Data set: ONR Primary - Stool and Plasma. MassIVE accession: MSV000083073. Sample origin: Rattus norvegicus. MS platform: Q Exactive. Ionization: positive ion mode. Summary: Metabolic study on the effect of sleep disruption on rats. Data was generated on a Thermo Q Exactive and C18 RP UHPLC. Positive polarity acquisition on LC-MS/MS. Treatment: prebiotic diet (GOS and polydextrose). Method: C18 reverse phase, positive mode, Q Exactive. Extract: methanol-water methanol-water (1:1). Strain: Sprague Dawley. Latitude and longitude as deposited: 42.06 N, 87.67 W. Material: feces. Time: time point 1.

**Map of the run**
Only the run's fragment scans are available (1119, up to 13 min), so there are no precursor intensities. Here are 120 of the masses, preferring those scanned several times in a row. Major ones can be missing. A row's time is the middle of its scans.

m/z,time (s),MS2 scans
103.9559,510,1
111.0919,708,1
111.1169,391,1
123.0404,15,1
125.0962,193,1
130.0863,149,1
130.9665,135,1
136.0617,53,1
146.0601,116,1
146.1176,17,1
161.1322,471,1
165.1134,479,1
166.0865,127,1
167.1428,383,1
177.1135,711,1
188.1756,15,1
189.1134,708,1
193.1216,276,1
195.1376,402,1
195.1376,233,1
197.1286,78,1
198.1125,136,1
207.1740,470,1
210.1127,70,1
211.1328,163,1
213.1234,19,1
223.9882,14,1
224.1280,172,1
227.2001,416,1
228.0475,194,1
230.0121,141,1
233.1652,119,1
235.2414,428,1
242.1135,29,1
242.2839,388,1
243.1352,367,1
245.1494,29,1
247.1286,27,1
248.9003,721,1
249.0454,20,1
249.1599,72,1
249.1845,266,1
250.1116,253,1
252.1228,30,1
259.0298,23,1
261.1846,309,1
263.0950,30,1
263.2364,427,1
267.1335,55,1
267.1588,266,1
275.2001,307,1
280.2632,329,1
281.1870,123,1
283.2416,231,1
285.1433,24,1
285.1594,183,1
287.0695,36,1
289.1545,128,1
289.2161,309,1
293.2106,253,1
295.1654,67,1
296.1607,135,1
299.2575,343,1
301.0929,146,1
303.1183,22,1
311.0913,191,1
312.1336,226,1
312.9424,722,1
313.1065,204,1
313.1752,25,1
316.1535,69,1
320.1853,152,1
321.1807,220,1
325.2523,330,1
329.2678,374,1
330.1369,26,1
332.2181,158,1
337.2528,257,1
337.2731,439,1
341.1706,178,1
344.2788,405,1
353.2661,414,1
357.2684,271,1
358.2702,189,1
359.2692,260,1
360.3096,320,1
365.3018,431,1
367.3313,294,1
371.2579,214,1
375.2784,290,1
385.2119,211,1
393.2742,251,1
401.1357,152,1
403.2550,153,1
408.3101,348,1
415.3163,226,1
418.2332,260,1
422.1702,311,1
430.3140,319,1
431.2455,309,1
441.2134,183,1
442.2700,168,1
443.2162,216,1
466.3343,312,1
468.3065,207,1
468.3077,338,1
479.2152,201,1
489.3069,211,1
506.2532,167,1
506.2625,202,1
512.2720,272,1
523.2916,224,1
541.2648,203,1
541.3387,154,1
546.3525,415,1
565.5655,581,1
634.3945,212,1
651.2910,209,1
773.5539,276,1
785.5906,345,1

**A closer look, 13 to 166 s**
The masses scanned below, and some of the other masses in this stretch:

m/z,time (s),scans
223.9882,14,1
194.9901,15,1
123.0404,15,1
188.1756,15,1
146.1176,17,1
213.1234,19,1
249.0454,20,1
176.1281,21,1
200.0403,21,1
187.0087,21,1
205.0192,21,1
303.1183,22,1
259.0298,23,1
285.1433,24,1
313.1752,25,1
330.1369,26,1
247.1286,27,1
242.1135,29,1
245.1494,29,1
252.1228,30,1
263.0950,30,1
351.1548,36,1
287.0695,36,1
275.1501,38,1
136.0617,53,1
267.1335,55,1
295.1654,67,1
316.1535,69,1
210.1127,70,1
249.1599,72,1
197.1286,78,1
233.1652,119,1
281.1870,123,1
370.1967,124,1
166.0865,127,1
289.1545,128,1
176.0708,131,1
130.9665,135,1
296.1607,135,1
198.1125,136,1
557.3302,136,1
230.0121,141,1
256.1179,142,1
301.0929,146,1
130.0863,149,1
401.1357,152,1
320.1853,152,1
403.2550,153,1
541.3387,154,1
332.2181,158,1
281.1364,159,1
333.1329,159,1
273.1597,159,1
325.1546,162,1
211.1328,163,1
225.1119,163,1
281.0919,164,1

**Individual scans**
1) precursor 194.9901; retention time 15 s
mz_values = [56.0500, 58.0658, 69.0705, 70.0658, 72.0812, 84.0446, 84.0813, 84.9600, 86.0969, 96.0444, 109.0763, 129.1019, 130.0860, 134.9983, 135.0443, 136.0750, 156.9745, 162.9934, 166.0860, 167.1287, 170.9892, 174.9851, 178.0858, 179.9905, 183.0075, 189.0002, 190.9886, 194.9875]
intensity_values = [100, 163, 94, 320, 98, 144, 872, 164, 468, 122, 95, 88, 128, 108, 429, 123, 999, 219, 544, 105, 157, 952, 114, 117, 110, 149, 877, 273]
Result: Losses from the precursor: HF to 174.9851.

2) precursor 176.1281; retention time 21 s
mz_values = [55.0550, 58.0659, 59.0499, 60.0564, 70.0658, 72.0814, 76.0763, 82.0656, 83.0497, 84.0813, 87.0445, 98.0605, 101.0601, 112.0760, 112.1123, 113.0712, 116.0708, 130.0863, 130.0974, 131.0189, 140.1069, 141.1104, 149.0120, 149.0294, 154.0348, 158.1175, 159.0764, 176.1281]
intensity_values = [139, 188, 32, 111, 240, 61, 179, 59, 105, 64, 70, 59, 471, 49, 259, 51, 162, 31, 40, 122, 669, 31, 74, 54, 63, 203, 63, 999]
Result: Composition C8H18NO3+; not identified further.
Peak assignments:
m/z 55.0550 C4H7+
m/z 58.0659 C3H8N+
m/z 59.0499 C3H7O+
m/z 70.0658 C4H8N+
m/z 72.0814 C4H10N+
m/z 76.0763 C3H10NO+
m/z 82.0656 C5H8N+
m/z 83.0497 C5H7O+
m/z 84.0813 C5H10N+
m/z 87.0445 C4H7O2+
m/z 98.0605 C5H8NO+
m/z 101.0601 C5H9O2+
m/z 112.0760 C6H10NO+
m/z 112.1123 C7H14N+
m/z 116.0708 C5H10NO2+
m/z 130.0863 C6H12NO2+
m/z 140.1069 C8H14NO+
m/z 158.1175 C8H16NO2+
m/z 176.1281 C8H18NO3+ precursor

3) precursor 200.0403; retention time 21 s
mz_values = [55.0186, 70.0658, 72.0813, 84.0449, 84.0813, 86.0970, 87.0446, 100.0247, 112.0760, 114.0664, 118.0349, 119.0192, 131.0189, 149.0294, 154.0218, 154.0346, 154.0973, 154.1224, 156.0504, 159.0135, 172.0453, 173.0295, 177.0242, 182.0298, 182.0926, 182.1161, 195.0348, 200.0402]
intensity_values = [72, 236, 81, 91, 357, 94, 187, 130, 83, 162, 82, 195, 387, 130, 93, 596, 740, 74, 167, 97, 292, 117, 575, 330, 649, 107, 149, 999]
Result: Losses from the precursor: H2O to 182.0298, CO to 172.0453, CO2 to 156.0504, CH2O2 to 154.0346.

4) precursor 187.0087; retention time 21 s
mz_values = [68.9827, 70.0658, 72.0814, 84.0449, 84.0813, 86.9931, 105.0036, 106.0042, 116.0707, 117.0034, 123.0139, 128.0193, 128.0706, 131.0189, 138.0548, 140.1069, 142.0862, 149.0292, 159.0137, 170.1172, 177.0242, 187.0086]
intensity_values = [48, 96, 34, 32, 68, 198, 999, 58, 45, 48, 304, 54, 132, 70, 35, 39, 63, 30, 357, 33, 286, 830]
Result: Losses from the precursor: CO to 159.0137.

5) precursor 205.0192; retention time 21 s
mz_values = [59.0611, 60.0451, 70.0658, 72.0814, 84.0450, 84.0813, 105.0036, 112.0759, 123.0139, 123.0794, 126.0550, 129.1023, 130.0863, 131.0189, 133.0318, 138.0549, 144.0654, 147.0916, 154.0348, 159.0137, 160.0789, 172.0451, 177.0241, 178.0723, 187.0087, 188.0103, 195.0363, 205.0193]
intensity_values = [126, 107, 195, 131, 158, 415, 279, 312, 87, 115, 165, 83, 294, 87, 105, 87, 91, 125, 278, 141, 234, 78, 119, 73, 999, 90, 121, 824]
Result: Ranked ion formulas (unconfirmed): C6H10N2O2PS+ 0.10. Losses from the precursor: H2O to 187.0087, CO to 177.0241, CH2O2 to 159.0137.

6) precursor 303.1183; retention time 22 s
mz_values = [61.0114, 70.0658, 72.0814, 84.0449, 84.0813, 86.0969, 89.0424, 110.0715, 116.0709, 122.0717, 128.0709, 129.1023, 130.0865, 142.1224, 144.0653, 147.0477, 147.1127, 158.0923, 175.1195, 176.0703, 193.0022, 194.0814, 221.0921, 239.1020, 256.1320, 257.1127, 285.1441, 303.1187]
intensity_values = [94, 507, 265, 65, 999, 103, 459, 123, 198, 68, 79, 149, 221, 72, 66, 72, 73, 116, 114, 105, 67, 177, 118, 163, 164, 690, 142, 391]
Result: Likely formula C12H18N2O7 ([M+H]+, ion C12H19N2O7+). Likely class: Carboxylic acids and derivatives.
Peak assignments:
m/z 70.0658 C4H8N+
m/z 72.0814 C4H10N+
m/z 84.0449 C4H6NO+
m/z 84.0813 C5H10N+
m/z 86.0969 C5H12N+
m/z 116.0709 C5H10NO2+
m/z 128.0709 C6H10NO2+
m/z 129.1023 C6H13N2O+
m/z 130.0865 C6H12NO2+
m/z 142.1224 C8H16NO+
m/z 144.0653 C6H10NO3+
m/z 147.1127 C6H15N2O2+
m/z 176.0703 C10H10NO2+
m/z 194.0814 C10H12NO3+
m/z 221.0921 C11H13N2O3+
m/z 239.1020 C11H15N2O4+
m/z 257.1127 C11H17N2O5+
m/z 303.1187 C12H19N2O7+ precursor

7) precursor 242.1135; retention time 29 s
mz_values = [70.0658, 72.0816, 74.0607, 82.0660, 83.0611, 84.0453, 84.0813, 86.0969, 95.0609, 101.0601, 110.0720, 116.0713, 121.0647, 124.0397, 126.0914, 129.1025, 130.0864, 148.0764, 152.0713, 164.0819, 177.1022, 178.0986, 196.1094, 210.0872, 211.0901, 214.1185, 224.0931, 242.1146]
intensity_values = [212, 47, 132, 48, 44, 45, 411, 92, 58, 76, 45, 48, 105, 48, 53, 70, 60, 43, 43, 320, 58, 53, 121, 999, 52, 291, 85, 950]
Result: Likely formula C10H15N3O4 ([M+H]+, ion C10H16N3O4+).
Peak assignments:
m/z 70.0658 C4H8N+
m/z 72.0816 C4H10N+
m/z 74.0607 C3H8NO+
m/z 82.0660 C5H8N+
m/z 83.0611 C4H7N2+
m/z 84.0453 C4H6NO+
m/z 84.0813 C5H10N+
m/z 86.0969 C5H12N+
m/z 95.0609 C5H7N2+
m/z 101.0601 C5H9O2+
m/z 110.0720 C5H8N3+
m/z 116.0713 C5H10NO2+
m/z 121.0647 C8H9O+
m/z 124.0397 C6H6NO2+
m/z 126.0914 C7H12NO+
m/z 129.1025 C6H13N2O+
m/z 130.0864 C6H12NO2+
m/z 148.0764 C9H10NO+
m/z 152.0713 C8H10NO2+
m/z 164.0819 C8H10N3O+
m/z 178.0986 C9H12N3O+
m/z 210.0872 C9H12N3O3+
m/z 214.1185 C9H16N3O3+
m/z 242.1146 C10H16N3O4+ precursor

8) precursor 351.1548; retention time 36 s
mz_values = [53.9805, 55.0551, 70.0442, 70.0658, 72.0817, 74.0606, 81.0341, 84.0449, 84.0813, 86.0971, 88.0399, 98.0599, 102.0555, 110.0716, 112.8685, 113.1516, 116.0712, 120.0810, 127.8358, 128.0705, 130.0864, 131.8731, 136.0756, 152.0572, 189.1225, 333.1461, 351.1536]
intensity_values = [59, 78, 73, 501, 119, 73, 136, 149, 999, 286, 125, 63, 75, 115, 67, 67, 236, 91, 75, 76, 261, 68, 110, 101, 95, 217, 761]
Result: Tentative composition C17H23N2O6+.
Peak assignments:
m/z 55.0551 C4H7+
m/z 70.0658 C4H8N+
m/z 72.0817 C4H10N+
m/z 74.0606 C3H8NO+
m/z 81.0341 C5H5O+
m/z 84.0449 C4H6NO+
m/z 84.0813 C5H10N+
m/z 86.0971 C5H12N+
m/z 88.0399 C3H6NO2+
m/z 98.0599 C5H8NO+
m/z 102.0555 C4H8NO2+
m/z 116.0712 C5H10NO2+
m/z 120.0810 C8H10N+
m/z 128.0705 C6H10NO2+
m/z 130.0864 C6H12NO2+
m/z 136.0756 C8H10NO+
m/z 333.1461 C17H21N2O5+
m/z 351.1536 C17H23N2O6+ precursor

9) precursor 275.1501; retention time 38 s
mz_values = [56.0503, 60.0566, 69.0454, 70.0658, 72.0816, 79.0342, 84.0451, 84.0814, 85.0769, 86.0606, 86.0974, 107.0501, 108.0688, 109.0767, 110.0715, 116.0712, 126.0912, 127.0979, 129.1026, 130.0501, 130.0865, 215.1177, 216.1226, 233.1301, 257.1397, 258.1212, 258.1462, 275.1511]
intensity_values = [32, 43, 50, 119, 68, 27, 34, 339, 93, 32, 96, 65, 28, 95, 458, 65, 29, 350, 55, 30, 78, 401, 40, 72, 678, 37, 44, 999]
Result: Composition C14H19N4O2+; not identified further.
Peak assignments:
m/z 56.0503 C3H6N+
m/z 69.0454 C3H5N2+
m/z 70.0658 C4H8N+
m/z 72.0816 C4H10N+
m/z 84.0451 C4H6NO+
m/z 84.0814 C5H10N+
m/z 85.0769 C4H9N2+
m/z 86.0606 C4H8NO+
m/z 86.0974 C5H12N+
m/z 107.0501 C7H7O+
m/z 109.0767 C6H9N2+
m/z 110.0715 C5H8N3+
m/z 116.0712 C5H10NO2+
m/z 126.0912 C7H12NO+
m/z 127.0979 C5H11N4+
m/z 130.0865 C6H12NO2+
m/z 215.1177 C13H15N2O+
m/z 257.1397 C14H17N4O+
m/z 275.1511 C14H19N4O2+ precursor

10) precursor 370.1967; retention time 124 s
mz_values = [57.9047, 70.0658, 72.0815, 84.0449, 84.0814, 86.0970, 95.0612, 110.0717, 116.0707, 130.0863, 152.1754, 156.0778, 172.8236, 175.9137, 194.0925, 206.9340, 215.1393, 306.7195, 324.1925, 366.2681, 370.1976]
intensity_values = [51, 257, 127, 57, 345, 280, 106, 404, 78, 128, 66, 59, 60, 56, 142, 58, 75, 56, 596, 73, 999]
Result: Best formula C17H27N3O6 as [M+H]+; not identified further.
Peak assignments:
m/z 70.0658 C4H8N+
m/z 72.0815 C4H10N+
m/z 84.0449 C4H6NO+
m/z 84.0814 C5H10N+
m/z 86.0970 C5H12N+
m/z 95.0612 C5H7N2+
m/z 110.0717 C5H8N3+
m/z 116.0707 C5H10NO2+
m/z 130.0863 C6H12NO2+
m/z 156.0778 C6H10N3O2+
m/z 194.0925 C9H12N3O2+
m/z 215.1393 C10H19N2O3+
m/z 324.1925 C16H26N3O4+
m/z 370.1976 C17H28N3O6+ precursor

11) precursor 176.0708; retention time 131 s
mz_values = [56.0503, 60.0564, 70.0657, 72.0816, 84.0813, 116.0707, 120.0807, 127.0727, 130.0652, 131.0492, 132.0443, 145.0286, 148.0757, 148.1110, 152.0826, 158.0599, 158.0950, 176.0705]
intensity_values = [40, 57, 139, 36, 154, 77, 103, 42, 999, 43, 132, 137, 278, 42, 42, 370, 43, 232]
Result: Likely formula C10H9NO2 ([M+H]+, ion C10H10NO2+).
Peak assignments:
m/z 56.0503 C3H6N+
m/z 120.0807 C8H10N+
m/z 130.0652 C9H8N+
m/z 131.0492 C9H7O+
m/z 132.0443 C8H6NO+
m/z 145.0286 C9H5O2+
m/z 148.0757 C9H10NO+
m/z 158.0599 C10H8NO+
m/z 176.0705 C10H10NO2+ precursor

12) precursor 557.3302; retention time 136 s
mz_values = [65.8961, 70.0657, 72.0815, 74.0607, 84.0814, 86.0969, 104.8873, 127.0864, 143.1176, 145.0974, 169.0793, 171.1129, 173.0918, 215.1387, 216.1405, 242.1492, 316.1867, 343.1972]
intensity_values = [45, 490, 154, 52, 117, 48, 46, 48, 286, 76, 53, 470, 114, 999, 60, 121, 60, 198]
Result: Likely formula C25H44N6O8 ([M+H]+, ion C25H45N6O8+).
Peak assignments:
m/z 70.0657 C4H8N+
m/z 72.0815 C4H10N+
m/z 74.0607 C3H8NO+
m/z 84.0814 C5H10N+
m/z 86.0969 C5H12N+
m/z 127.0864 C6H11N2O+
m/z 143.1176 C7H15N2O+
m/z 145.0974 C6H13N2O2+
m/z 171.1129 C8H15N2O2+
m/z 173.0918 C7H13N2O3+
m/z 215.1387 C10H19N2O3+
m/z 242.1492 C9H18N6O2+•
m/z 316.1867 C14H26N3O5+
m/z 343.1972 C15H27N4O5+

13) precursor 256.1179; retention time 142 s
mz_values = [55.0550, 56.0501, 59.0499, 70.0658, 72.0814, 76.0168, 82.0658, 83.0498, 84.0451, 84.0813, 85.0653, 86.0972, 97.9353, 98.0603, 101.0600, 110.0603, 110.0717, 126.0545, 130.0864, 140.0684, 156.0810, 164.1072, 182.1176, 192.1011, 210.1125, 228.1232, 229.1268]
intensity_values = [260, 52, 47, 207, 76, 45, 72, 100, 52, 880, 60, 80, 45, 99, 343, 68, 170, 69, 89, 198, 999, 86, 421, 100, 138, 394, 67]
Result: Tentative composition C12H18NO5+.
Peak assignments:
m/z 55.0550 C4H7+
m/z 56.0501 C3H6N+
m/z 59.0499 C3H7O+
m/z 70.0658 C4H8N+
m/z 72.0814 C4H10N+
m/z 82.0658 C5H8N+
m/z 83.0498 C5H7O+
m/z 84.0451 C4H6NO+
m/z 84.0813 C5H10N+
m/z 85.0653 C5H9O+
m/z 86.0972 C5H12N+
m/z 98.0603 C5H8NO+
m/z 101.0600 C5H9O2+
m/z 110.0603 C6H8NO+
m/z 126.0545 C6H8NO2+
m/z 130.0864 C6H12NO2+
m/z 156.0810 C11H10N+
m/z 164.1072 C10H14NO+
m/z 182.1176 C10H16NO2+
m/z 210.1125 C11H16NO3+
m/z 228.1232 C11H18NO4+

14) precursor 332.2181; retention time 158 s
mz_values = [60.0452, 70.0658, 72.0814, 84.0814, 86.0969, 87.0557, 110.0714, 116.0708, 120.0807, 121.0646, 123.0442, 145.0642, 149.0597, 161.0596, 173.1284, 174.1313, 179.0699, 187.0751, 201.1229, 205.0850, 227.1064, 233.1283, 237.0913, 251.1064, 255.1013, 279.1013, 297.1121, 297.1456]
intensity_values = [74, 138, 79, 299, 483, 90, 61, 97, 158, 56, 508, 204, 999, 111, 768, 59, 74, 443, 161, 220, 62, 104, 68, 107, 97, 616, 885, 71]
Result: Tentatively Ser-Ile-Ile, CCC(C)C(NC(=O)C(NC(=O)C(N)CO)C(C)CC)C(=O)O or a related isomer (C15H29N3O5, [M+H]+). Likely class: Carboxylic acids and derivatives.
Structure candidates for C15H29N3O5 [M+H]+, most likely first:
0.08 Ser-Ile-Ile, CCC(C)C(NC(=O)C(NC(=O)C(N)CO)C(C)CC)C(=O)O
0.04 Ser-Leu-Leu, CC(C)CC(NC(=O)C(CC(C)C)NC(=O)C(N)CO)C(=O)O
0.03 Ser-Ile-Leu, CCC(C)C(NC(=O)C(N)CO)C(=O)NC(CC(C)C)C(=O)O
0.85 not listed
Peak assignments:
m/z 60.0452 C2H6NO+
m/z 70.0658 C4H8N+
m/z 72.0814 C4H10N+
m/z 84.0814 C5H10N+
m/z 86.0969 C5H12N+
m/z 87.0557 C3H7N2O+
m/z 110.0714 C5H8N3+
m/z 116.0708 C5H10NO2+
m/z 120.0807 C8H10N+
m/z 121.0646 C8H9O+
m/z 123.0442 C7H7O2+
m/z 145.0642 C10H9O+
m/z 149.0597 C9H9O2+
m/z 161.0596 C10H9O2+
m/z 173.1284 C8H17N2O2+
m/z 179.0699 C10H11O3+
m/z 201.1229 C9H17N2O3+
m/z 233.1283 C13H17N2O2+

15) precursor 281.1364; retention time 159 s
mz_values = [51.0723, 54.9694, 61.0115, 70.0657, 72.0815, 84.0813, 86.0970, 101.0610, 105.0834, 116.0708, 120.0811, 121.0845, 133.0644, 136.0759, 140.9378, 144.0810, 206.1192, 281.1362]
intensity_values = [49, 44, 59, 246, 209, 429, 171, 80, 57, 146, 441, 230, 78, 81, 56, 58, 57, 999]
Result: Small ions: 144.0810 C10H10N+, 136.0759 C8H10NO+, 120.0811 C8H10N+, 116.0708 C5H10NO2+, 86.0970 C5H12N+, 84.0813 C5H10N+, 72.0815 C4H10N+, 70.0657 C4H8N+. Often a marker: 136.0759 (tyrosine immonium), 120.0811 (phenylalanine immonium), 86.0970 (leucine or isoleucine immonium); isomers are possible.

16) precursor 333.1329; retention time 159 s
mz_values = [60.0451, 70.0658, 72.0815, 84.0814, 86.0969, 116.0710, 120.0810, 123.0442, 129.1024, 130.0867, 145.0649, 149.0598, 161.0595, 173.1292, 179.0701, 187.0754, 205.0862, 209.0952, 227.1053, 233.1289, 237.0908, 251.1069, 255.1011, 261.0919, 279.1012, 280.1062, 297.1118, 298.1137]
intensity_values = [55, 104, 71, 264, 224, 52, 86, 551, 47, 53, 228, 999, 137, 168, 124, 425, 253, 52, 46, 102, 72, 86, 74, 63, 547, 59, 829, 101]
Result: Losses from the precursor: 2 H2O to 297.1118, 3 H2O to 279.1012, C6H10O4 to 187.0754. Small ions: 173.1292 C8H17N2O2+, 130.0867 C6H12NO2+, 123.0442 C7H7O2+, 120.0810 C8H10N+, 116.0710 C5H10NO2+, 86.0969 C5H12N+, 84.0814 C5H10N+, 72.0815 C4H10N+, 70.0658 C4H8N+. Often a marker: 86.0969 (leucine or isoleucine immonium), 84.0814 (lysine or pipecolate immonium); isomers are possible.

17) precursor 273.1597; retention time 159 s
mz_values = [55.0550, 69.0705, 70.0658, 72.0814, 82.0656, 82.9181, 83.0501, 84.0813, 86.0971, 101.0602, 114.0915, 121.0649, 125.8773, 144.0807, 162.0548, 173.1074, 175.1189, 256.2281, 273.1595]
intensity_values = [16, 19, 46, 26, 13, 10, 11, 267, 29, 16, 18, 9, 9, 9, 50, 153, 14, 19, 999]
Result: Tentative composition C16H21N2O2+. This scan alone may not settle the call.
Peak assignments:
m/z 55.0550 C4H7+
m/z 69.0705 C5H9+
m/z 70.0658 C4H8N+
m/z 72.0814 C4H10N+
m/z 82.0656 C5H8N+
m/z 83.0501 C5H7O+
m/z 84.0813 C5H10N+
m/z 86.0971 C5H12N+
m/z 101.0602 C5H9O2+
m/z 114.0915 C6H12NO+
m/z 162.0548 C9H8NO2+
m/z 173.1074 C11H13N2+
m/z 273.1595 C16H21N2O2+ precursor

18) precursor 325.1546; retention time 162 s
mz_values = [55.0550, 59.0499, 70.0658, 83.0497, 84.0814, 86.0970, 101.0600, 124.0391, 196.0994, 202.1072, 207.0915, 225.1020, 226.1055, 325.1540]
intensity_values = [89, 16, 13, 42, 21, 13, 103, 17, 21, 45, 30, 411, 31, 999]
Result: Ranked ion formulas (unconfirmed): C19H21N2O3+ 0.76. The first would be C19H20N2O3 as [M+H]+. Under C19H21N2O3+: fragment formulas: 225.1020 C14H13N2O+, 207.0915 C14H11N2+, 124.0391 C6H6NO2+, 101.0600 C5H9O2+, 84.0814 C5H10N+, 83.0497 C5H7O+, 55.0550 C4H7+.

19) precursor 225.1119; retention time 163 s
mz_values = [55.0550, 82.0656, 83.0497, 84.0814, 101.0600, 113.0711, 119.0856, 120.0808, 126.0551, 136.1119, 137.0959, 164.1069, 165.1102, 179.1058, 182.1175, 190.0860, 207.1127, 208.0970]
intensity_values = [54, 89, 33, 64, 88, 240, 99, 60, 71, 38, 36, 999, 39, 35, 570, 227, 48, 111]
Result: Composition C12H17O4+; not identified further. Another ion of the same compound would help confirm this. Much of the strong signal is not assigned to this ion.

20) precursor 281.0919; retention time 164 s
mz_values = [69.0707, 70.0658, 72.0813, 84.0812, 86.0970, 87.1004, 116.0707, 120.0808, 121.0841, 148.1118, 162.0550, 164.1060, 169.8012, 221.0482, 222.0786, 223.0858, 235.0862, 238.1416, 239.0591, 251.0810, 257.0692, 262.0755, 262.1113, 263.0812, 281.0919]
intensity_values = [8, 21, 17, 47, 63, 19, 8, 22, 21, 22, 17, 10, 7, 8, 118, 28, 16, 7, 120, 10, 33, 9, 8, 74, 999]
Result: Likely formula C16H12N2O3 ([M+H]+, ion C16H13N2O3+).

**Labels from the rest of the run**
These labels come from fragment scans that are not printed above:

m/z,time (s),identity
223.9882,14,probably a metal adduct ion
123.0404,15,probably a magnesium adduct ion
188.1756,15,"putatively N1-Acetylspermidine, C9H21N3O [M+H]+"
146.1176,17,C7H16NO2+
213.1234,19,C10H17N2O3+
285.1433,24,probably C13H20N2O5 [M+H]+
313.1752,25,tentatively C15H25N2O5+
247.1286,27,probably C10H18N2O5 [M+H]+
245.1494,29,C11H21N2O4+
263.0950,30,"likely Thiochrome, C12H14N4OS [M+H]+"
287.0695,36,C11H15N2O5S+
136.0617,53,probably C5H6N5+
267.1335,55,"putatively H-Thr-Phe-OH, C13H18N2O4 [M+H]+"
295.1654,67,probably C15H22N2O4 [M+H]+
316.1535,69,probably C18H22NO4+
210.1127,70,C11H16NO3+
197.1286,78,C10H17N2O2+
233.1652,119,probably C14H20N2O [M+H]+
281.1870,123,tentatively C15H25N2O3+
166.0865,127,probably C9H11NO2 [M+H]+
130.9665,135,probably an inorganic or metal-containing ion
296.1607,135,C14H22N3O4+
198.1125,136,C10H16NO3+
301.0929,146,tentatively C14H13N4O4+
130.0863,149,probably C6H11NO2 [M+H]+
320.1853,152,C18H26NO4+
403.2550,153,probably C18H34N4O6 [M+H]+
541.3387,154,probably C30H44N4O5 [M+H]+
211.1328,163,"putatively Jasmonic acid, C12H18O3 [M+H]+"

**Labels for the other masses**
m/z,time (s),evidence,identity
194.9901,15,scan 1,unassigned
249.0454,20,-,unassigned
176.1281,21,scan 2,C8H18NO3+
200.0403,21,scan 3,unassigned
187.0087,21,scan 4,unassigned
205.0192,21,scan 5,unassigned
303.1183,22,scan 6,probably C12H18N2O7 [M+H]+
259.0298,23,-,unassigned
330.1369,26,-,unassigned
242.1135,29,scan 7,probably C10H15N3O4 [M+H]+
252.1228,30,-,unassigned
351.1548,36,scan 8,tentatively C17H23N2O6+
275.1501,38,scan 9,C14H19N4O2+
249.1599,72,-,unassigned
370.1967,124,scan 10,probably C17H27N3O6 [M+H]+
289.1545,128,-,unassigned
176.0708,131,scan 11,probably C10H9NO2 [M+H]+
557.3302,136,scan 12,probably C25H44N6O8 [M+H]+
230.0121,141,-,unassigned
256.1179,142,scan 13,tentatively C12H18NO5+
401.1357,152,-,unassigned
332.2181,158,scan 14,"tentatively Ser-Ile-Ile or an isomer, C15H29N3O5 [M+H]+"
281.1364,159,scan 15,unassigned
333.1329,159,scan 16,unassigned
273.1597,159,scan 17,tentatively C16H21N2O2+
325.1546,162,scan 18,unassigned
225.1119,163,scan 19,probably C12H17O4+ (the spectrum may be mixed)
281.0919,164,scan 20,probably C16H12N2O3 [M+H]+